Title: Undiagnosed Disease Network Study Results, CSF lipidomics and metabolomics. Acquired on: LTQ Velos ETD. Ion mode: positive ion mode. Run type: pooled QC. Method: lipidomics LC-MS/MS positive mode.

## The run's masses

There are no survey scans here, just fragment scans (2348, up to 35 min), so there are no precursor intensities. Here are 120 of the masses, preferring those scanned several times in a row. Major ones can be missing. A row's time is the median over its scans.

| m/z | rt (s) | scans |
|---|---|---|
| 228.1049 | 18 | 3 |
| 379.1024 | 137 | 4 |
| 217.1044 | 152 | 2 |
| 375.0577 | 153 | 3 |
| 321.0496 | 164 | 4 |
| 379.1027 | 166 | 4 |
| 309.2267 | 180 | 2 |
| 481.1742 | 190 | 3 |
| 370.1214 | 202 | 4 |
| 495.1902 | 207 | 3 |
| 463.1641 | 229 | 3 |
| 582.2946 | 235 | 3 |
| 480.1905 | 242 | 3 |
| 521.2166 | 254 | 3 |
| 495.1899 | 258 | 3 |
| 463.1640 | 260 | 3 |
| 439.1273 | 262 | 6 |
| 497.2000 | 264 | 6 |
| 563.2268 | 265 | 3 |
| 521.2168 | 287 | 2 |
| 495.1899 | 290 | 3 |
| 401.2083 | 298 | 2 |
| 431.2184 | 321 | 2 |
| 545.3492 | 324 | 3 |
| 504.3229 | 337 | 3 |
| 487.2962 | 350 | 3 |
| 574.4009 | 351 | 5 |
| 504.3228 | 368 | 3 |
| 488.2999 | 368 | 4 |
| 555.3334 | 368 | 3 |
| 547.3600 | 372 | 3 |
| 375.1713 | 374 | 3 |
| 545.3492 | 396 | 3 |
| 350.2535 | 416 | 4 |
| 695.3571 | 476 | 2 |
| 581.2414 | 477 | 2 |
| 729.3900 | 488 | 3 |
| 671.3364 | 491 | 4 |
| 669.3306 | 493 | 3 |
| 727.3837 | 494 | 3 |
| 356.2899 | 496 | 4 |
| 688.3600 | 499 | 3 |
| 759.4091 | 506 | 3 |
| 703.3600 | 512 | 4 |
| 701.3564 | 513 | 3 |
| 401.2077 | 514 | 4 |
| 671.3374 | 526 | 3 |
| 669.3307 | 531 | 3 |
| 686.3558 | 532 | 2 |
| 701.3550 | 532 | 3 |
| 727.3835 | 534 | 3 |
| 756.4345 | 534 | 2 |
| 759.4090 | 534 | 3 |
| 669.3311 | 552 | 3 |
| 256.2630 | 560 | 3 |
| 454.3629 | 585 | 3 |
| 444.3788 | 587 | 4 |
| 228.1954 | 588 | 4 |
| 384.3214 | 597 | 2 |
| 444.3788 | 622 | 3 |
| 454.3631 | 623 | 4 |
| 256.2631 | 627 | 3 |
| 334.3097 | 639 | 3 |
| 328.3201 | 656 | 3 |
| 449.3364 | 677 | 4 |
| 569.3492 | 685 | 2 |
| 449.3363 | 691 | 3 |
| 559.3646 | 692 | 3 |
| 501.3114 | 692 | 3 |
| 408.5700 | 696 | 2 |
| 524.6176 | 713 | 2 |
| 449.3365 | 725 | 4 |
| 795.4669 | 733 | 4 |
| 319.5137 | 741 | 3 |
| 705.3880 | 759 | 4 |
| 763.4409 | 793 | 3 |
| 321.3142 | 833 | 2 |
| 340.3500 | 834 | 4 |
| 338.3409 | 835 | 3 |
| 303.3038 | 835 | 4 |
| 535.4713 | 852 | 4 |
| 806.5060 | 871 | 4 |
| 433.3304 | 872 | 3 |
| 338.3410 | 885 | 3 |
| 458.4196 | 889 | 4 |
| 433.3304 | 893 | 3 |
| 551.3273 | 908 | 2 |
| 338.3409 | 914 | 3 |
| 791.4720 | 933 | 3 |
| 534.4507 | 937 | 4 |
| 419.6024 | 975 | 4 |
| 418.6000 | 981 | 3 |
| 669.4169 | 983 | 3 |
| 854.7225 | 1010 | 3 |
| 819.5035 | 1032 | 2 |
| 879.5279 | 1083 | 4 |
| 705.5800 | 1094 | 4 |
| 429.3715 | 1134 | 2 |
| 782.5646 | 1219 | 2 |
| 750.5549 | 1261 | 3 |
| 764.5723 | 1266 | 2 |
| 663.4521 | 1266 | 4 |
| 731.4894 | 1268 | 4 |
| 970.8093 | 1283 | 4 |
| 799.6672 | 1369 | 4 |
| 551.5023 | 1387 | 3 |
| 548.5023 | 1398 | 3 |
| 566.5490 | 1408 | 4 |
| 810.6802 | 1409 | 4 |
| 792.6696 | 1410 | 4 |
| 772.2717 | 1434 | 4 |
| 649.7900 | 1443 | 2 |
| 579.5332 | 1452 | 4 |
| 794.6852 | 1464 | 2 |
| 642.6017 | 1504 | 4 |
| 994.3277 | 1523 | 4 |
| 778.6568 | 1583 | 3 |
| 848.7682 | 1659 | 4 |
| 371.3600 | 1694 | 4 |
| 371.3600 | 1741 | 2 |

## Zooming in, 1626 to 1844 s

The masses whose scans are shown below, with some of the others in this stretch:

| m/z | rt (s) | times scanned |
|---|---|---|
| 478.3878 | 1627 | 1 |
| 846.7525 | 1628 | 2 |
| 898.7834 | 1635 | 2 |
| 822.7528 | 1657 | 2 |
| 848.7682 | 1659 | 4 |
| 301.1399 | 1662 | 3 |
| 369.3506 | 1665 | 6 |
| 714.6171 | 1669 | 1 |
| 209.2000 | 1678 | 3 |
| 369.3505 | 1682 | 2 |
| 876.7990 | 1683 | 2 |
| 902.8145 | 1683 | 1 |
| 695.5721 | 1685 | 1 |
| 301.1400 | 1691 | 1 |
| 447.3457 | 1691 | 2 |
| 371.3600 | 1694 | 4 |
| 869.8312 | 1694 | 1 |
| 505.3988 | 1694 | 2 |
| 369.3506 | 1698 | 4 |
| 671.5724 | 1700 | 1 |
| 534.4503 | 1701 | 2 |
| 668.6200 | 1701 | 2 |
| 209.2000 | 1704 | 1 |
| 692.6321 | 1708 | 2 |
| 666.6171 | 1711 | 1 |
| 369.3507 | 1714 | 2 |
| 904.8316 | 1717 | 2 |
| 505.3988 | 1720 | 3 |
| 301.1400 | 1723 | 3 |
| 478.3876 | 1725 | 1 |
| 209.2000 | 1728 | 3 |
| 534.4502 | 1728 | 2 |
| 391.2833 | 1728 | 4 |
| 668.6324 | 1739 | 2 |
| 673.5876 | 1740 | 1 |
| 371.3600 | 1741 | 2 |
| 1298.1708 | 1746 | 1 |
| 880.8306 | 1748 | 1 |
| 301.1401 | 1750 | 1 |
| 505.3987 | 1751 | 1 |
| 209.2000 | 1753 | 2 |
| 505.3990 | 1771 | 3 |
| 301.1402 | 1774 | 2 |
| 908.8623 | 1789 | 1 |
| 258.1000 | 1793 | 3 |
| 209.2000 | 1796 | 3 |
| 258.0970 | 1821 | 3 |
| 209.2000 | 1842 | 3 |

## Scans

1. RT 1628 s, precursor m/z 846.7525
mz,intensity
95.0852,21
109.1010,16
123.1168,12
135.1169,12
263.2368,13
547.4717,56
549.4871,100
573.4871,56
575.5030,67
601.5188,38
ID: [M+NH4]+ of TG 50:3, C53H96O6 (rule-based lipid annotation).
Annotated peaks: 95.0852: C7H11+; 109.1010: C8H13+; 123.1168: C9H15+; 135.1169: C10H15+; 263.2368: C18H31O+; 547.4717: C35H63O4+; 549.4871: C35H65O4+; 573.4871: C37H65O4+; 575.5030: C37H67O4+; 601.5188: C39H69O4+

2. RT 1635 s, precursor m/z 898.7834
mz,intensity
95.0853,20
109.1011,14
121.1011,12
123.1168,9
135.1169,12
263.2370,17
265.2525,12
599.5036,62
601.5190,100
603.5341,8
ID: [M+NH4]+ of TG 54:5, C57H100O6 (rule-based lipid annotation).
Annotated peaks: 95.0853: C7H11+; 109.1011: C8H13+; 121.1011: C9H13+; 123.1168: C9H15+; 135.1169: C10H15+; 263.2370: C18H31O+; 265.2525: C18H33O+; 599.5036: C39H67O4+; 601.5190: C39H69O4+; 603.5341: C39H71O4+

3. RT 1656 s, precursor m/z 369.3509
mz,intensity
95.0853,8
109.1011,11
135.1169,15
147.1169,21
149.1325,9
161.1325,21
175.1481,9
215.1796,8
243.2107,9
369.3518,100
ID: Ion formula C27H45+; adduct and structure open.
Annotated peaks: 95.0853: C7H11+; 109.1011: C8H13+; 135.1169: C10H15+; 147.1169: C11H15+; 149.1325: C11H17+; 161.1325: C12H17+; 175.1481: C13H19+; 215.1796: C16H23+; 243.2107: C18H27+; 369.3518: precursor

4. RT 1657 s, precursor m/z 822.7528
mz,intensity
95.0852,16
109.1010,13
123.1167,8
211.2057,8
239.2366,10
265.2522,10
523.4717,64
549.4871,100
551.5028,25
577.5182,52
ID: Level 3: TG 48:1 | C51H96O6 | [M+NH4]+.
Annotated peaks: 95.0852: C7H11+; 109.1010: C8H13+; 123.1167: C9H15+; 211.2057: C14H27O+; 239.2366: C16H31O+; 265.2522: C18H33O+; 523.4717: C33H63O4+; 549.4871: C35H65O4+; 551.5028: C35H67O4+; 577.5182: C37H69O4+

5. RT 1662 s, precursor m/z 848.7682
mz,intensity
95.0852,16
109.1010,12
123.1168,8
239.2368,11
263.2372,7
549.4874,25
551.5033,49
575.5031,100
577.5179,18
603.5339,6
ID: [M+NH4]+ of TG 50:2, C53H98O6 (rule-based lipid annotation).
Annotated peaks: 95.0852: C7H11+; 109.1010: C8H13+; 123.1168: C9H15+; 239.2368: C16H31O+; 263.2372: C18H31O+; 549.4874: C35H65O4+; 551.5033: C35H67O4+; 575.5031: C37H67O4+; 577.5179: C37H69O4+; 603.5339: C39H71O4+

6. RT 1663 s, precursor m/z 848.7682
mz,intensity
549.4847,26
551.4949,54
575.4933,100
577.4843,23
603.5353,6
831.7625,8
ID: [M+NH4]+ of TG 50:2, C53H98O6 (rule-based lipid annotation).
Annotated peaks: 603.5353: C39H71O4+

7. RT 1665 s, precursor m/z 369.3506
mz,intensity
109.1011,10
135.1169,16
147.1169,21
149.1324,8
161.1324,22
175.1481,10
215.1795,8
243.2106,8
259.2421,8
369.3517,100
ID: Ion formula C27H45+; adduct and structure open. Class: Steroids and steroid derivatives.
Annotated peaks: 109.1011: C8H13+; 135.1169: C10H15+; 147.1169: C11H15+; 149.1324: C11H17+; 161.1324: C12H17+; 175.1481: C13H19+; 215.1795: C16H23+; 243.2106: C18H27+; 259.2421: C19H31+; 369.3517: precursor

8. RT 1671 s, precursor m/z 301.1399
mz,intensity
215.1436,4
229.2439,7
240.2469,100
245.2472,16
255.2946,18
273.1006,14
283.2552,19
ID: Ion formula probably C16H22NaO4+. This scan alone may not settle the call.

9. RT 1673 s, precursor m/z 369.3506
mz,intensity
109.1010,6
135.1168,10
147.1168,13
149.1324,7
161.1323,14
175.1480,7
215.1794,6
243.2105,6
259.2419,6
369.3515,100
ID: Ion formula C27H45+; adduct and structure open. Class: Steroids and steroid derivatives.
Annotated peaks: 109.1010: C8H13+; 135.1168: C10H15+; 147.1168: C11H15+; 149.1324: C11H17+; 161.1323: C12H17+; 175.1480: C13H19+; 215.1794: C16H23+; 243.2105: C18H27+; 259.2419: C19H31+; 369.3515: precursor

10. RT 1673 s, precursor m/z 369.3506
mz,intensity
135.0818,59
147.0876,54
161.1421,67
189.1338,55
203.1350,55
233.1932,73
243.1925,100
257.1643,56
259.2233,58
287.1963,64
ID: Ion formula probably C27H45+. This scan alone may not settle the call. Much of the strong signal is not assigned to this ion.

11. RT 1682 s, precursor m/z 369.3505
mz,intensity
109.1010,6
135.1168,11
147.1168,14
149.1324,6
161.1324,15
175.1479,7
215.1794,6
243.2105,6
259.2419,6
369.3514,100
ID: Ion formula C27H45+; adduct and structure open.
Annotated peaks: 109.1010: C8H13+; 135.1168: C10H15+; 147.1168: C11H15+; 149.1324: C11H17+; 161.1324: C12H17+; 175.1479: C13H19+; 215.1794: C16H23+; 243.2105: C18H27+; 259.2419: C19H31+; 369.3514: precursor

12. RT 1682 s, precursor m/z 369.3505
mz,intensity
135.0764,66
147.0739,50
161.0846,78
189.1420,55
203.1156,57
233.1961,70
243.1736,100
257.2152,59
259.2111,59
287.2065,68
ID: Ion formula probably C27H45+. This scan alone may not settle the call. Much of the strong signal is not assigned to this ion.

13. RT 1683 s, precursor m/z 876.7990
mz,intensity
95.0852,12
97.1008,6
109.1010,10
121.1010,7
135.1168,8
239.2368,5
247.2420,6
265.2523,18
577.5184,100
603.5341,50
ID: Level 3: TG 52:2 | C55H102O6 | [M+NH4]+.
Annotated peaks: 95.0852: C7H11+; 97.1008: C7H13+; 109.1010: C8H13+; 121.1010: C9H13+; 135.1168: C10H15+; 239.2368: C16H31O+; 247.2420: C18H31+; 265.2523: C18H33O+; 577.5184: C37H69O4+; 603.5341: C39H71O4+

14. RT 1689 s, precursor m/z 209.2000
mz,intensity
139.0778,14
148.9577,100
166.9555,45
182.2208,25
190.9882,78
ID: Ion formula probably C13H25N2+. This scan alone may not settle the call. Much of the strong signal is not assigned to this ion.

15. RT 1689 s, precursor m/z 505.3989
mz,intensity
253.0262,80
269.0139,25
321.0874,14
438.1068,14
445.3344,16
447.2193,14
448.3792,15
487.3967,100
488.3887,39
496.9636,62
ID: Ion formula probably C30H53N2O4+. This scan alone may not settle the call.

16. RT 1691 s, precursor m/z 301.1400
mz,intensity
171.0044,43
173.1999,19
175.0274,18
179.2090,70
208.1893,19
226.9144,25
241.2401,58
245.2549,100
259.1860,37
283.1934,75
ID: Ion formula C16H22NaO4+; adduct and structure open. Another ion of the same compound would help confirm this.

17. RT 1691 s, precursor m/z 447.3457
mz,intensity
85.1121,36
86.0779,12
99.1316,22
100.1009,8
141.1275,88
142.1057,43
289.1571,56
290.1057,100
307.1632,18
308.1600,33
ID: Ion formula probably C28H47O4+. Much of the strong signal is not assigned to this ion.

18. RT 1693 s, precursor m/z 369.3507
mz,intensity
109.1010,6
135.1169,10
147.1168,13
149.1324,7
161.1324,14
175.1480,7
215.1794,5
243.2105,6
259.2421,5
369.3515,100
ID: Ion formula C27H45+; adduct and structure open.
Annotated peaks: 109.1010: C8H13+; 135.1169: C10H15+; 147.1168: C11H15+; 149.1324: C11H17+; 161.1324: C12H17+; 175.1480: C13H19+; 215.1794: C16H23+; 243.2105: C18H27+; 259.2421: C19H31+; 369.3515: precursor

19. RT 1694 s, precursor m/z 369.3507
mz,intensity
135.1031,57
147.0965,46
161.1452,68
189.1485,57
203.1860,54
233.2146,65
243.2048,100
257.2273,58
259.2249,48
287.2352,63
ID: Ion formula C27H45+; adduct and structure open. This scan alone may not settle the call. Much of the strong signal is not assigned to this ion.

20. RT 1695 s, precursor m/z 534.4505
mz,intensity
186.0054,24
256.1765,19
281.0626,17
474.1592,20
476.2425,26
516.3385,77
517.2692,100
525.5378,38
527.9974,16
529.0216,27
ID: Ion formula probably C33H60NO4+. Much of the strong signal is not assigned to this ion.

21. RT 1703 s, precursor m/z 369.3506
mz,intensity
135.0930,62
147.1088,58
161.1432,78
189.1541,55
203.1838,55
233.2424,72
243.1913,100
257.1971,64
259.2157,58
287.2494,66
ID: Ion formula C27H45+; adduct and structure open. This scan alone may not settle the call. Much of the strong signal is not assigned to this ion.

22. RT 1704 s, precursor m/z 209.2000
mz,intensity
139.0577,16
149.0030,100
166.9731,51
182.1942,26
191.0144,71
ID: Ion formula C13H25N2+; adduct and structure open. This scan alone may not settle the call. Much of the strong signal is not assigned to this ion.

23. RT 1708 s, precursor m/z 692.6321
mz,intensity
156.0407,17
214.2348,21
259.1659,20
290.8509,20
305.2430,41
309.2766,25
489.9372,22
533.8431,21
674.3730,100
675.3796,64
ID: Ion formula probably C47H82NO2+. This scan alone may not settle the call.

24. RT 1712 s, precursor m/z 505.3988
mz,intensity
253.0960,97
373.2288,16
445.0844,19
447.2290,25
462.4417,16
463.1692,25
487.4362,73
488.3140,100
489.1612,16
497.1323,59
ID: Ion formula probably C30H53N2O4+. This scan alone may not settle the call.

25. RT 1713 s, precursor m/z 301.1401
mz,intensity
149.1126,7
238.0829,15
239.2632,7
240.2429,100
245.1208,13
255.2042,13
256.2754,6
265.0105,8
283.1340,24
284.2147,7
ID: Ion formula probably C16H22NaO4+. This scan alone may not settle the call.

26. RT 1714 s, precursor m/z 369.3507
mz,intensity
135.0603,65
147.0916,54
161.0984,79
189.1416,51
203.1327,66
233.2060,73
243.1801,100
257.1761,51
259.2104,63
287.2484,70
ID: Ion formula probably C27H45+. This scan alone may not settle the call. Much of the strong signal is not assigned to this ion.

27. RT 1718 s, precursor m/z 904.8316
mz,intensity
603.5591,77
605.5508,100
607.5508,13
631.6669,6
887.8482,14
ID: Ion formula C57H110NO6+; adduct and structure open.
Annotated peaks: 603.5591: C39H73NO3+•; 605.5508: C39H73O4+

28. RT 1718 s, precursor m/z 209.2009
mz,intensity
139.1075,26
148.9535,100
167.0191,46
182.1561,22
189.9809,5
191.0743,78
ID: Ion formula C13H25N2+; adduct and structure open. This scan alone may not settle the call. Much of the strong signal is not assigned to this ion.

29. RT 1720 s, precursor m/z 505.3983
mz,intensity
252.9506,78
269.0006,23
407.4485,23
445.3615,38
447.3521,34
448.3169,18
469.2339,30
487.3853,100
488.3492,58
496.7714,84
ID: Ion formula probably C30H53N2O4+. This scan alone may not settle the call.

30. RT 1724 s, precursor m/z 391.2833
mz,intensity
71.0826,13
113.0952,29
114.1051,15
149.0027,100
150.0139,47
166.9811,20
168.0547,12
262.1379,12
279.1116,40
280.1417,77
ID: C24H39O4+; most likely C24H38O4 as [M+H]+. No structure assigned. Much of the strong signal is not assigned to this ion.

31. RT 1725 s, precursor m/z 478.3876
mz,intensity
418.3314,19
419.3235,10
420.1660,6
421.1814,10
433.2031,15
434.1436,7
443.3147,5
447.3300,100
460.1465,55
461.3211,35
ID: Ion formula probably C29H52NO4+. This scan alone may not settle the call.

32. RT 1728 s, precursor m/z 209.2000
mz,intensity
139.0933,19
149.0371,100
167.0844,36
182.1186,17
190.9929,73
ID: Ion formula probably C13H25N2+. This scan alone may not settle the call. Much of the strong signal is not assigned to this ion.

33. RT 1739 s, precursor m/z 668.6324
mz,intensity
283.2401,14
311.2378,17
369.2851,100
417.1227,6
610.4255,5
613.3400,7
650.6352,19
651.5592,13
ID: Ion formula C45H82NO2+; adduct and structure open. This scan alone may not settle the call.

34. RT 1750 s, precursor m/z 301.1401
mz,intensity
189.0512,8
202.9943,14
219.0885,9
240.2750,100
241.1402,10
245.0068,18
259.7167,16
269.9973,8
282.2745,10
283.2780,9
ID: Ion formula C16H22NaO4+; adduct and structure open. Another ion of the same compound would help confirm this.

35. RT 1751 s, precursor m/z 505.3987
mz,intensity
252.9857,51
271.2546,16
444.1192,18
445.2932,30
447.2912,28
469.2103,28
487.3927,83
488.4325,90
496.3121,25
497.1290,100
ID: Ion formula probably C30H53N2O4+. This scan alone may not settle the call.

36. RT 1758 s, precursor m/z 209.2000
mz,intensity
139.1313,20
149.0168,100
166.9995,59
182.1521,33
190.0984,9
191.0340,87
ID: Ion formula probably C13H25N2+. This scan alone may not settle the call. Much of the strong signal is not assigned to this ion.

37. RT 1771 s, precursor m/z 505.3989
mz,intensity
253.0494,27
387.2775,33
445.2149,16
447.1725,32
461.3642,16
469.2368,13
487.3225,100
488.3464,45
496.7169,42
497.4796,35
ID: Ion formula probably C30H53N2O4+. This scan alone may not settle the call.

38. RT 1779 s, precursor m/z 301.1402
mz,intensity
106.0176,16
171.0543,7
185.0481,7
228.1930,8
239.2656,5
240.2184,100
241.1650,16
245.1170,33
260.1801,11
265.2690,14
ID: Ion formula probably C16H22NaO4+. Another ion of the same compound would help confirm this.

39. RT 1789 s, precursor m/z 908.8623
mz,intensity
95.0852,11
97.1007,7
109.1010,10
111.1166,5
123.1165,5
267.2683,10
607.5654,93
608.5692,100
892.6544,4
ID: Level 3: TG 54:0 | C57H110O6 | [M+NH4]+.
Annotated peaks: 95.0852: C7H11+; 97.1007: C7H13+; 109.1010: C8H13+; 111.1166: C8H15+; 123.1165: C9H15+; 267.2683: C18H35O+; 607.5654: C39H75O4+

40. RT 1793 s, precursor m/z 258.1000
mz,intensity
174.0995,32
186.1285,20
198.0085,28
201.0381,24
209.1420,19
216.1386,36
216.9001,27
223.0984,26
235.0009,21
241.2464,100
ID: Unknown.

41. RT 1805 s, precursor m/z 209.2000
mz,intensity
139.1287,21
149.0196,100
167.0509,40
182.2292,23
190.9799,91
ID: Reads as siloxane background ion. This scan alone may not settle the call.

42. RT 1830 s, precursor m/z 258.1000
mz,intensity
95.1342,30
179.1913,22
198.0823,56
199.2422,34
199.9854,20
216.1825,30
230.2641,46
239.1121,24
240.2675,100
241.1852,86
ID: No annotation.

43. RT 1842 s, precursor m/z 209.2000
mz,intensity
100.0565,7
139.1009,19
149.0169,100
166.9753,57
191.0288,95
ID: Ion formula probably C13H25N2+. This scan alone may not settle the call. Much of the strong signal is not assigned to this ion.

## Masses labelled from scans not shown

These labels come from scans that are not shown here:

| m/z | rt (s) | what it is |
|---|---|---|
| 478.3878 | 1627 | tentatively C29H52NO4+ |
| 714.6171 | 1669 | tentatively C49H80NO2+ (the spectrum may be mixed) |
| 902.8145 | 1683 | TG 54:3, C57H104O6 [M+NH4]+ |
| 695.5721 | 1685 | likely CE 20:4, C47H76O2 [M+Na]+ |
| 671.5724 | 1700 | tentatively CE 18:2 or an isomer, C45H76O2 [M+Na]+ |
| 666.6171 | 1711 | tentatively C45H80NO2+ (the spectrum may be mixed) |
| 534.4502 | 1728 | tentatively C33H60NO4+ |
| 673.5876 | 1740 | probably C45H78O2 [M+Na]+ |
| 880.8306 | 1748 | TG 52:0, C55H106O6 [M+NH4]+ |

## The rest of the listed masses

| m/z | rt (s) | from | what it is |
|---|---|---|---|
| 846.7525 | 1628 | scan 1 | TG 50:3, C53H96O6 [M+NH4]+ |
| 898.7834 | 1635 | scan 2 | TG 54:5, C57H100O6 [M+NH4]+ |
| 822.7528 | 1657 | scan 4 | TG 48:1, C51H96O6 [M+NH4]+ |
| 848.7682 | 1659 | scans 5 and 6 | TG 50:2, C53H98O6 [M+NH4]+ |
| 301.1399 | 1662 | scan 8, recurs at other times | tentatively C16H22NaO4+ (perhaps background, or a peak's tail) |
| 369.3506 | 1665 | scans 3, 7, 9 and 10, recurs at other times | C27H45+ (perhaps background, or a peak's tail) |
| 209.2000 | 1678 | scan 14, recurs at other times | tentatively C13H25N2+ (the spectrum may be mixed) (perhaps background, or a peak's tail) |
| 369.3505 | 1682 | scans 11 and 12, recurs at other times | C27H45+ (perhaps background, or a peak's tail) |
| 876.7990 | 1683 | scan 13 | TG 52:2, C55H102O6 [M+NH4]+ |
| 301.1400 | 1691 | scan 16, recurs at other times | probably C16H22NaO4+ (perhaps background, or a peak's tail) |
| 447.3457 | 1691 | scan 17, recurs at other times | tentatively C28H47O4+ (the spectrum may be mixed) (perhaps background, or a peak's tail) |
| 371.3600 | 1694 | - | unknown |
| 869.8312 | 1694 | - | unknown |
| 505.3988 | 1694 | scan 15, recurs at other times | tentatively C30H53N2O4+ (perhaps background, or a peak's tail) |
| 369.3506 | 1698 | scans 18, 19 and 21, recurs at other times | C27H45+ (perhaps background, or a peak's tail) |
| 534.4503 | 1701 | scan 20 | tentatively C33H60NO4+ (the spectrum may be mixed) |
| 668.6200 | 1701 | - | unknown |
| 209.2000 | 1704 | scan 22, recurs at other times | probably C13H25N2+ (the spectrum may be mixed) (perhaps background, or a peak's tail) |
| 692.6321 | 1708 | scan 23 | tentatively C47H82NO2+ |
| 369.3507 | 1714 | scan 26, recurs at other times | tentatively C27H45+ (the spectrum may be mixed) (perhaps background, or a peak's tail) |
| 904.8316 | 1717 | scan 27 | C57H110NO6+ |
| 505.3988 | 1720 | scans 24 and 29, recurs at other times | tentatively C30H53N2O4+ (perhaps background, or a peak's tail) |
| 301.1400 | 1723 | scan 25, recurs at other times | tentatively C16H22NaO4+ (perhaps background, or a peak's tail) |
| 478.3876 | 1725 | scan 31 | tentatively C29H52NO4+ |
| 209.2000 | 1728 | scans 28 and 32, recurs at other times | probably C13H25N2+ (the spectrum may be mixed) (perhaps background, or a peak's tail) |
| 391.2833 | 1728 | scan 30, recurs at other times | probably C24H38O4 [M+H]+ (the spectrum may be mixed) (perhaps background, or a peak's tail) |
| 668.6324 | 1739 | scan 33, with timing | probably [M+NH4]+ of the molecule that gives 673.5876 (C45H78O2) |
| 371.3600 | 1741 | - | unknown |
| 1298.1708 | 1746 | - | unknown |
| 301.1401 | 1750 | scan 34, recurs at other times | probably C16H22NaO4+ (perhaps background, or a peak's tail) |
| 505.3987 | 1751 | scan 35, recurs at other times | tentatively C30H53N2O4+ (perhaps background, or a peak's tail) |
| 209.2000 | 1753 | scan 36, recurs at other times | tentatively C13H25N2+ (the spectrum may be mixed) (perhaps background, or a peak's tail) |
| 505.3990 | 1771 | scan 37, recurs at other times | tentatively C30H53N2O4+ (perhaps background, or a peak's tail) |
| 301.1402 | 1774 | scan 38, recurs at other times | tentatively C16H22NaO4+ (perhaps background, or a peak's tail) |
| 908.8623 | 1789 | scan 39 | TG 54:0, C57H110O6 [M+NH4]+ |
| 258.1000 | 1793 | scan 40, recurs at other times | unknown (perhaps background, or a peak's tail) |
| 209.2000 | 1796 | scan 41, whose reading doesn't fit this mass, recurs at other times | unknown (perhaps background, or a peak's tail) |
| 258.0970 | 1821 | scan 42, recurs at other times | unknown (perhaps background, or a peak's tail) |
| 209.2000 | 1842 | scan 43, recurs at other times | tentatively C13H25N2+ (the spectrum may be mixed) (perhaps background, or a peak's tail) |

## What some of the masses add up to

- At 1740 s, 2 masses probably come from one molecule, C45H78O2: 673.5876 [M+Na]+ and 668.6324 [M+NH4]+.